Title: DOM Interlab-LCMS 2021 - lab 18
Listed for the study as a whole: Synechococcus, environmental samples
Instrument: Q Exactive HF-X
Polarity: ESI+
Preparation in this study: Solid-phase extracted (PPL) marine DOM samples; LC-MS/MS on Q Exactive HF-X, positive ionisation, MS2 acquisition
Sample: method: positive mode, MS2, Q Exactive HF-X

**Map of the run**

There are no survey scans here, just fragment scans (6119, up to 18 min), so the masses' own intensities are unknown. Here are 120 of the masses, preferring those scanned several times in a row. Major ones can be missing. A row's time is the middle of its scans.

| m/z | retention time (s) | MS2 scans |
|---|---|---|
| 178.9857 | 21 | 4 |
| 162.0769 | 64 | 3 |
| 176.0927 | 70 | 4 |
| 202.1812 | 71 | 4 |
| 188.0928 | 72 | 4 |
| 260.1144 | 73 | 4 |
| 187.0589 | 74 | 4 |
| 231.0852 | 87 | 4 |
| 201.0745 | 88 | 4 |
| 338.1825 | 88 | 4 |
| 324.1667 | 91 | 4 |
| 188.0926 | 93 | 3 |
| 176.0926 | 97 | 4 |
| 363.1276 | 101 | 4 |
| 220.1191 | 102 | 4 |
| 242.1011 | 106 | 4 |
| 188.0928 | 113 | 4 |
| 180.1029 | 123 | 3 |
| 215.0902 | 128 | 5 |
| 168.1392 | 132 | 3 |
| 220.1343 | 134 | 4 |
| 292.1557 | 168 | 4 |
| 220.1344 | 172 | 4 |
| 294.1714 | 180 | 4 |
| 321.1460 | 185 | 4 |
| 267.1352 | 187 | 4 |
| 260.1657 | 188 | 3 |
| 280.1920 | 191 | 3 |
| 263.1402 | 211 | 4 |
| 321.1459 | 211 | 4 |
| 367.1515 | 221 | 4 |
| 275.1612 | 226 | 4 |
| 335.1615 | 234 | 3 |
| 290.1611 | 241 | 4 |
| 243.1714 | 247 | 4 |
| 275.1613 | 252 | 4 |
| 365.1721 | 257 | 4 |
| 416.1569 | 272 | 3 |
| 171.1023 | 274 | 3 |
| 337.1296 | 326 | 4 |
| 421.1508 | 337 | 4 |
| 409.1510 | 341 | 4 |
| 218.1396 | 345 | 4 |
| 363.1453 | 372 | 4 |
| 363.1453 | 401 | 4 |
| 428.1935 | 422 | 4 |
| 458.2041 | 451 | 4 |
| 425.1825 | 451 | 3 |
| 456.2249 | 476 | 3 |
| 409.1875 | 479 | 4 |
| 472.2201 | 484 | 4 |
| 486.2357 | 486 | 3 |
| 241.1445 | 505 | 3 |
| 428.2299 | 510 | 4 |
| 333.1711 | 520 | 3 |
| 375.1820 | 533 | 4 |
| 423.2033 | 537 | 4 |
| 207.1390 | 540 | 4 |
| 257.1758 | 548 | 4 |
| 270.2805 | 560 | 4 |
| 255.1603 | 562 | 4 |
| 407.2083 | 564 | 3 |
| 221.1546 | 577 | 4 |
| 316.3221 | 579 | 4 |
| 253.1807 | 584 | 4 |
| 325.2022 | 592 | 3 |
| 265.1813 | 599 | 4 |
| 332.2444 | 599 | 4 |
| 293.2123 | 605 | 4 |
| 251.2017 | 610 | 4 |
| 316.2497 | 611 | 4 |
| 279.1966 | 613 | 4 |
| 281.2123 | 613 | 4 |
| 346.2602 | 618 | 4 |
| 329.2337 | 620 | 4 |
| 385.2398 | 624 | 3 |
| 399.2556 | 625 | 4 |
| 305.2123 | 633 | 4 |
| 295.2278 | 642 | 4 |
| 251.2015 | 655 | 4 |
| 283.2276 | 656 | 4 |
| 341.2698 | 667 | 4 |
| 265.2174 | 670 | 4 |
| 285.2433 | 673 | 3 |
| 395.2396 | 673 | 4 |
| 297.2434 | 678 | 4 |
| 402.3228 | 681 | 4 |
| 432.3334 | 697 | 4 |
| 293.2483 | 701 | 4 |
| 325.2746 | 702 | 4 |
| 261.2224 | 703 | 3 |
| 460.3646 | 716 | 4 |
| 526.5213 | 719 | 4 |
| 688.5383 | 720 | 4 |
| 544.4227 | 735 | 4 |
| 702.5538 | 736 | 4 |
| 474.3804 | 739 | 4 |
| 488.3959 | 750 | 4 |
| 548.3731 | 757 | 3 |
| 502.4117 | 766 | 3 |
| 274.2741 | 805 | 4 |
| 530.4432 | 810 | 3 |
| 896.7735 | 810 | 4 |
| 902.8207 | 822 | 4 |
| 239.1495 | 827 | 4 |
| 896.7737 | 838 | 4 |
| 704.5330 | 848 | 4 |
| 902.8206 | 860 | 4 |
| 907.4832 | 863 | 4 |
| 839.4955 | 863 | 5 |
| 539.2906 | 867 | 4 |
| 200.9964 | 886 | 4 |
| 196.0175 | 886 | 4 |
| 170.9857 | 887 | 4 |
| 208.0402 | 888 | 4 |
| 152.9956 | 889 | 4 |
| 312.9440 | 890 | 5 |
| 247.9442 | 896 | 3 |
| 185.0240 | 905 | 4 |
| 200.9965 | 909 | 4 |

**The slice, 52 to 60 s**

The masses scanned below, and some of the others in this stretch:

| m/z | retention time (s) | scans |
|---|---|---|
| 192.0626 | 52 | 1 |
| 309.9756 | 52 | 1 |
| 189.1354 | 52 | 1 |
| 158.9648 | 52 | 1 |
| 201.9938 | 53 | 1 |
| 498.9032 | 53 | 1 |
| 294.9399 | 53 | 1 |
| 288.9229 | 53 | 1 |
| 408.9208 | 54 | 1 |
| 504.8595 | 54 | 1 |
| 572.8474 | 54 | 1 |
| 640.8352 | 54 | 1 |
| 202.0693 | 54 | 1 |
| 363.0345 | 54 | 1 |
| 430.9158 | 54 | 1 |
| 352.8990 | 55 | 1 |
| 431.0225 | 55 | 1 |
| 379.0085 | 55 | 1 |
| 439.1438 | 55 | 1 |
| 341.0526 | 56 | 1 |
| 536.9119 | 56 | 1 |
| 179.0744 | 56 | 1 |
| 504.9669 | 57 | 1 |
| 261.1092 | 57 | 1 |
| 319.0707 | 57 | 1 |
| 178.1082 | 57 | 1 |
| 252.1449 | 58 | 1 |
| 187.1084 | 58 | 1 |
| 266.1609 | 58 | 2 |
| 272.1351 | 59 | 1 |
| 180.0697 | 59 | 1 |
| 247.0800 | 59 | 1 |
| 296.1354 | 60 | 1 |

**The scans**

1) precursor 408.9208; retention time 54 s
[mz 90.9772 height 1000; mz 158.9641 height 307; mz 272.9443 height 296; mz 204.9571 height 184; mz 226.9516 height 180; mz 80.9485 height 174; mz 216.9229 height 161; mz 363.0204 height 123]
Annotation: Reads as inorganic or metal-containing ion. Estimated probability 0.80.

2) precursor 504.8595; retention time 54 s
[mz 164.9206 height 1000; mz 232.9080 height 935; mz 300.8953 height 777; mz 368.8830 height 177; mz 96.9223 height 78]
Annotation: Reads as inorganic or metal-containing ion. Estimated probability 0.80.

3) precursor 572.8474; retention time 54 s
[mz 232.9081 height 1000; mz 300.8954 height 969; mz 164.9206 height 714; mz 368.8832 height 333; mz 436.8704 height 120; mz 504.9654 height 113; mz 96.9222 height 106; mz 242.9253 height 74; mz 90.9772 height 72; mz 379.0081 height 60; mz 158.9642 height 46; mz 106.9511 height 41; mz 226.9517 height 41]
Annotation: Reads as inorganic or metal-containing ion. Estimated probability 0.80.

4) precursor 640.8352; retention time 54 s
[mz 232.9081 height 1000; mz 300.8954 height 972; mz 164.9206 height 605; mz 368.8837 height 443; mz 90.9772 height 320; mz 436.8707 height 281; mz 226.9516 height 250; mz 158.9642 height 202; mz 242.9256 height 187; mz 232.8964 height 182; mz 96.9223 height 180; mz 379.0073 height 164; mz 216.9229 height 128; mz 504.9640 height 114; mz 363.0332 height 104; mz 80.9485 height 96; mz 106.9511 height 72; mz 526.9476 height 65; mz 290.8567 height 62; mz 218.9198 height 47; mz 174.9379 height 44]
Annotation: Reads as inorganic or metal-containing ion. Estimated probability 0.80.

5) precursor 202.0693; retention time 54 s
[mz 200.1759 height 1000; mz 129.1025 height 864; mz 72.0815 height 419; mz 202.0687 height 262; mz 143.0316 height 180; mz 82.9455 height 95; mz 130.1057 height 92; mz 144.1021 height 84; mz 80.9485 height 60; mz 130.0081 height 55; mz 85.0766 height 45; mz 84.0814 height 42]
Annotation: Best ion formula, uncertain: C6H13NNaO5+. The call may need more than this one scan. Much of the strong signal is not assigned to this ion.

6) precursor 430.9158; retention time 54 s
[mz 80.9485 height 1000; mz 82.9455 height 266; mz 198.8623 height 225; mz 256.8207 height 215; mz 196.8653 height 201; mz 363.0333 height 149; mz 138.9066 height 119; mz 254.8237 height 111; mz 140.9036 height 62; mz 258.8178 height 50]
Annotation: Reads as salt cluster ion. Estimated probability 0.80.

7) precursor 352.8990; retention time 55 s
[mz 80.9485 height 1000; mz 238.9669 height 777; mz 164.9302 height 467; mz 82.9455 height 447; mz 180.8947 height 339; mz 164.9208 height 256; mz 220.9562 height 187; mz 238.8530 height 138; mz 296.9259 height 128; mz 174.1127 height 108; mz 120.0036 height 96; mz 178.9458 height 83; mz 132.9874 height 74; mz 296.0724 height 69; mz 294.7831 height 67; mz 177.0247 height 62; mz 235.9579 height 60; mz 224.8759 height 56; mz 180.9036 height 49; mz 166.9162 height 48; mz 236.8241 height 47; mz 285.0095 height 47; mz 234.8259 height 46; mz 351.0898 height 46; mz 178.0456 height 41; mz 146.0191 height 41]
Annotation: Reads as inorganic or metal-containing ion. Estimated probability 0.80.

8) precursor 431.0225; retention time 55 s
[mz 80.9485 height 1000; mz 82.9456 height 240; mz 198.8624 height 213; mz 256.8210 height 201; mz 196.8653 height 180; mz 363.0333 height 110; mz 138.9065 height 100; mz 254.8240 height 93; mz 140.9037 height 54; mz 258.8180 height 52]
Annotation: Reads as inorganic or metal-containing ion. Estimated probability 0.80.

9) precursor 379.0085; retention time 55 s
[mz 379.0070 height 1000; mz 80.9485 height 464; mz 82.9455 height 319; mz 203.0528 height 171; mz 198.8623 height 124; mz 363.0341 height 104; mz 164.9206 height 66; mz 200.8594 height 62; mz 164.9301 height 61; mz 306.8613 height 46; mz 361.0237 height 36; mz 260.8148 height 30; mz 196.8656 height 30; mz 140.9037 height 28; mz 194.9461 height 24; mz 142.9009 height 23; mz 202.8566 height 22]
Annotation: Composition C9H17KNaO10S+; not identified further. This ion alone may not settle the call.

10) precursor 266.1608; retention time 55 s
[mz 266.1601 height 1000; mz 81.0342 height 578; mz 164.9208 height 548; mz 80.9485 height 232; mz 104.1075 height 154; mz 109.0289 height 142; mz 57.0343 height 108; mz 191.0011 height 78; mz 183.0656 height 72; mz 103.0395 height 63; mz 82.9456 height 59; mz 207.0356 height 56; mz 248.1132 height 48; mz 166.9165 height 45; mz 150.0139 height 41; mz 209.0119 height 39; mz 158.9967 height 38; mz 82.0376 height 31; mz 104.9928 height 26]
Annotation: Best ion formula, uncertain: C11H24NO6+. A better scan would help confirm this. Estimated probability 0.78.
Ranked candidates for C11H24NO6 [M]+: C[N+](C)(C)CCOC1OC(CO)C(O)C(O)C1O (0.19); C[N+](C)(C)CCOCC1OC(O)C(O)C(O)C1O (0.03); other (0.78)
Peaks: 266.1601: C11H24NO6+ precursor; 109.0289: C6H5O2+; 104.1075: C5H14NO+; 103.0395: C4H7O3+; 81.0342: C5H5O+; 57.0343: C3H5O+

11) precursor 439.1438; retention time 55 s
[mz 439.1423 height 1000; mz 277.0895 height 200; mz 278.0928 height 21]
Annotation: Ion C15H28NaO13+, likely [M+Na]+ of C15H28O13; structure open. Estimated probability 0.78.
Ranked candidates for C15H28O13 [M+Na]+: OCC(O)COC1OC(CO)C(OC2OC(CO)C(O)C(O)C2O)C(O)C1O (0.26); OCC(O)COC1OC(C(O)CO)C(O)C1OC1OC(CO)C(O)C(O)C1O (0.08); 2-(D-glucopyranosyloxy)-3-hydroxypropyl D-galactopyranoside, OCC(COC1OC(CO)C(O)C(O)C1O)OC1OC(CO)C(O)C(O)C1O (0.05); OCC(O)COC1OC(CO)C(O)C(O)C1OC1OC(CO)C(O)C(O)C1O (0.04); other (0.57)
Peaks: 439.1423: C15H28NaO13+ precursor; 277.0895: C9H18NaO8+

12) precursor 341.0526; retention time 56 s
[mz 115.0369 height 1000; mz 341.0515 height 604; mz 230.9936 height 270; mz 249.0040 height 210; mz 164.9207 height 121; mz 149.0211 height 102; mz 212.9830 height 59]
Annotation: Tentatively O=S(=O)(O)CC1OC(OCC(O)CO)C(O)C(O)C1O or a related isomer (C9H18O10S, [M+Na]+). Estimated probability 0.70.
Peaks: 341.0515: C9H18NaO10S+ precursor; 249.0040: C6H10NaO7S+ (loss of C3H8O3); 115.0369: C3H8NaO3+

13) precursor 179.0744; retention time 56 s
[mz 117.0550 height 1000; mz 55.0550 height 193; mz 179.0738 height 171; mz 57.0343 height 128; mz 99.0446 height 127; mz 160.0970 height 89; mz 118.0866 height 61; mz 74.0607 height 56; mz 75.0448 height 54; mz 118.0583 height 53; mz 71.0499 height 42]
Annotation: [M+H]+ of C7H14O3S; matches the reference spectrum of C[S+](C)CCC(O)CC(=O)[O-].
Peaks: 179.0738: C7H15O3S+ precursor; 117.0550: C5H9O3+ (loss of C2H6S); 99.0446: C5H7O2+; 75.0448: C3H7O2+; 71.0499: C4H7O+; 57.0343: C3H5O+; 55.0550: C4H7+

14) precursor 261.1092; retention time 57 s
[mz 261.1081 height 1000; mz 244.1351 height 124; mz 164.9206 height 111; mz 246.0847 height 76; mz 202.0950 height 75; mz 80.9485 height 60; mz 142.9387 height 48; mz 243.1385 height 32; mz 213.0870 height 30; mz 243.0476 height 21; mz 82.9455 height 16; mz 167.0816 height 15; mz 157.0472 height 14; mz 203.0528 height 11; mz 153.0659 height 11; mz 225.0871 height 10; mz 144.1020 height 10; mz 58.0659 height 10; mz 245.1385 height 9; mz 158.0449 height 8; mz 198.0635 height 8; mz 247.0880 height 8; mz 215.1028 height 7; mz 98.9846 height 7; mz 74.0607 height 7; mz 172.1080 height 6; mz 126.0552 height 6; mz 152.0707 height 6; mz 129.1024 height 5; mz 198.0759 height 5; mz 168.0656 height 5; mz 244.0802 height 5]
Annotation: Ion C10H17N2O6+, likely [M+H]+ of C10H16N2O6; structure open.

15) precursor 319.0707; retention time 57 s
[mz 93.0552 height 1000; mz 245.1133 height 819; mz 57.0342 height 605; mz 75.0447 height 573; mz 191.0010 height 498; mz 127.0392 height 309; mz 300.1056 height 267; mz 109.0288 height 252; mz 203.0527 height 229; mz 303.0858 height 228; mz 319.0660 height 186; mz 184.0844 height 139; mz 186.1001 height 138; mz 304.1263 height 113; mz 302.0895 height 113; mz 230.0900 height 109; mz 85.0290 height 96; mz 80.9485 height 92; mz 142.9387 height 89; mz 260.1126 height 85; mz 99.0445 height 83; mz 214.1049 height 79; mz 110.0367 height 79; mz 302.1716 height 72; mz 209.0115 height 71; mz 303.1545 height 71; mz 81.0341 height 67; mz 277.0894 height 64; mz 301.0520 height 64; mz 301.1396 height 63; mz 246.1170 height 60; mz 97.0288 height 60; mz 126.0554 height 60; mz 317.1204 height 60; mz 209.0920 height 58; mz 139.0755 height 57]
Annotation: Appears at about the same time as scan 12, and the two masses fit one molecule, C9H18O10S, as [M+Na]+ there and [M+H]+ here. Tentatively O=S(=O)(O)CC1OC(OCC(O)CO)C(O)C(O)C1O or a related isomer (C9H18O10S, [M+H]+). This ion alone may not settle the call. Estimated probability 0.65.
Peaks: 209.0115: C6H9O6S+; 191.0010: C6H7O5S+; 139.0755: C8H11O2+; 127.0392: C6H7O3+; 109.0288: C6H5O2+; 99.0445: C5H7O2+; 97.0288: C5H5O2+; 93.0552: C3H9O3+; 85.0290: C4H5O2+; 81.0341: C5H5O+; 75.0447: C3H7O2+; 57.0342: C3H5O+

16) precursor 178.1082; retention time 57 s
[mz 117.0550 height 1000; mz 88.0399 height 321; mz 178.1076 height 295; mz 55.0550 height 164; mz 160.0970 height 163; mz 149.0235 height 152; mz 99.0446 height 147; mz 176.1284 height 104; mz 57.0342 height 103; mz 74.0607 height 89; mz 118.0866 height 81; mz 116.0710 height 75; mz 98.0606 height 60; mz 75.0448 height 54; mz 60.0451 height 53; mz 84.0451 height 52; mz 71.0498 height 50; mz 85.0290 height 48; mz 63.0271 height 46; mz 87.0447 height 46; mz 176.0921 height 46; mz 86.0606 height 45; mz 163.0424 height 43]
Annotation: Ion C7H16NO4+, likely [M+H]+ of C7H15NO4; structure open. Estimated probability 0.81.
Peaks: 178.1076: C7H16NO4+ precursor; 160.0970: C7H14NO3+ (loss of H2O); 118.0866: C5H12NO2+ (loss of C2H4O2); 117.0550: C5H9O3+ (loss of C2H7NO); 116.0710: C5H10NO2+ (loss of C2H6O2); 99.0446: C5H7O2+; 98.0606: C5H8NO+; 88.0399: C3H6NO2+ (loss of C4H10O2); 87.0447: C4H7O2+ (loss of C3H9NO2); 86.0606: C4H8NO+ (loss of C3H8O3); 85.0290: C4H5O2+; 84.0451: C4H6NO+; 75.0448: C3H7O2+; 74.0607: C3H8NO+; 71.0498: C4H7O+; 60.0451: C2H6NO+; 57.0342: C3H5O+; 55.0550: C4H7+

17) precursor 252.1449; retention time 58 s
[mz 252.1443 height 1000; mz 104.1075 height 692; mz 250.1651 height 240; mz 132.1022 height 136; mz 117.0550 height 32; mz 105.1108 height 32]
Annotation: Ion C10H22NO6+, likely [M]+ of C10H22NO6; structure open. Estimated probability 0.77.
Ranked candidates for C10H22NO6 [M]+: C[N+](C)(C)CCOC(=O)C(O)C(O)C(O)CO (in silico) (0.20); other (0.80)
Peaks: 252.1443: C10H22NO6+ precursor; 132.1022: C6H14NO2+; 117.0550: C5H9O3+; 104.1075: C5H14NO+

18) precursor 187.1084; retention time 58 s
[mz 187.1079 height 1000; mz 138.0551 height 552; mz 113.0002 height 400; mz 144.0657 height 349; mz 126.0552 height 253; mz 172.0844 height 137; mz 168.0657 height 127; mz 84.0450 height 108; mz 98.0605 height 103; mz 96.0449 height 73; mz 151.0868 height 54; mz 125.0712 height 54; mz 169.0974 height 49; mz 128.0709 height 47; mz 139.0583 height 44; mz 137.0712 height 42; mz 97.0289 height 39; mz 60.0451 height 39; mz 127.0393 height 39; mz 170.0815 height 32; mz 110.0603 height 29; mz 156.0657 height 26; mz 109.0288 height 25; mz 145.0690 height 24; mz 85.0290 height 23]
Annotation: Composition C8H15N2O3+; not identified further. Estimated probability 0.98.
Peaks: 187.1079: C8H15N2O3+ precursor; 170.0815: C8H12NO3+ (loss of NH3); 169.0974: C8H13N2O2+ (loss of H2O); 156.0657: C7H10NO3+ (loss of CH5N); 151.0868: C8H11N2O+ (loss of 2 H2O); 144.0657: C6H10NO3+ (loss of C2H5N); 138.0551: C7H8NO2+; 137.0712: C7H9N2O+; 128.0709: C6H10NO2+ (loss of C2H5NO); 127.0393: C6H7O3+ (loss of C2H8N2); 126.0552: C6H8NO2+ (loss of C2H7NO); 125.0712: C6H9N2O+ (loss of C2H6O2); 110.0603: C6H8NO+ (loss of C2H7NO2); 109.0288: C6H5O2+; 98.0605: C5H8NO+ (loss of C3H7NO2); 97.0289: C5H5O2+ (loss of C3H10N2O); 96.0449: C5H6NO+ (loss of C3H9NO2); 85.0290: C4H5O2+; 84.0450: C4H6NO+; 60.0451: C2H6NO+

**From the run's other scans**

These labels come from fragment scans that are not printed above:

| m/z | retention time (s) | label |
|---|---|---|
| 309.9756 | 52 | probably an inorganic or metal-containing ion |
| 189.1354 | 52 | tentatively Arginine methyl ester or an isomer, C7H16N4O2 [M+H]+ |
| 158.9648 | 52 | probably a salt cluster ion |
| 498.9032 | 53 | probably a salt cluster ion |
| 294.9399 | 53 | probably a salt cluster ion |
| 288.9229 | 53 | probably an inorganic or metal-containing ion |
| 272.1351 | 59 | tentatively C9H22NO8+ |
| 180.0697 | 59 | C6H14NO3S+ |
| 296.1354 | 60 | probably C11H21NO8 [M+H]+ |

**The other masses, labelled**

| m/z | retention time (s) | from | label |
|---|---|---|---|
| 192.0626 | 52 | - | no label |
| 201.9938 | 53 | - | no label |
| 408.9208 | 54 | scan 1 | probably an inorganic or metal-containing ion |
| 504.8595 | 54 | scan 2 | probably an inorganic or metal-containing ion |
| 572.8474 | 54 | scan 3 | probably an inorganic or metal-containing ion |
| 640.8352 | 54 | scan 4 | probably an inorganic or metal-containing ion |
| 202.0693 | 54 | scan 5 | tentatively C6H13NNaO5+ (the spectrum may be mixed) |
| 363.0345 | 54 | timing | probably [M+2Na-H]+ of the molecule that gives 319.0707 (tentatively O=S(=O)(O)CC1OC(OCC(O)CO)C(O)C(O)C1O or an isomer) |
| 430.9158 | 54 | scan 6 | probably a salt cluster ion |
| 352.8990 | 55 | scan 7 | probably an inorganic or metal-containing ion |
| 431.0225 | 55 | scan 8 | probably an inorganic or metal-containing ion |
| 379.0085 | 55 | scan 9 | probably C9H17KNaO10S+ |
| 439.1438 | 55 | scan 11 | probably C15H28O13 [M+Na]+ |
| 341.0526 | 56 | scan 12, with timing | probably [M+Na]+ of the molecule that gives 319.0707 (tentatively O=S(=O)(O)CC1OC(OCC(O)CO)C(O)C(O)C1O or an isomer) |
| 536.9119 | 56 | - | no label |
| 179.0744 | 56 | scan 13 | putatively C[S+](C)CCC(O)CC(=O)[O-], C7H14O3S [M+H]+ |
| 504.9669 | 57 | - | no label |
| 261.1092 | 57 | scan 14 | probably C10H16N2O6 [M+H]+ |
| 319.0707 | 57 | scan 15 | tentatively O=S(=O)(O)CC1OC(OCC(O)CO)C(O)C(O)C1O or an isomer, C9H18O10S [M+H]+ |
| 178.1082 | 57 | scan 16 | probably C7H15NO4 [M+H]+ |
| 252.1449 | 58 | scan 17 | probably C10H22NO6 [M]+ |
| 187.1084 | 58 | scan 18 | C8H15N2O3+ |
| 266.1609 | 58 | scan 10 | tentatively C11H24NO6+ |
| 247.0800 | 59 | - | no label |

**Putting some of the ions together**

- At 57 s, 3 masses probably come from one molecule, tentatively O=S(=O)(O)CC1OC(OCC(O)CO)C(O)C(O)C1O or an isomer (C9H18O10S): 319.0707 [M+H]+, 341.0526 [M+Na]+ and 363.0345 [M+2Na-H]+.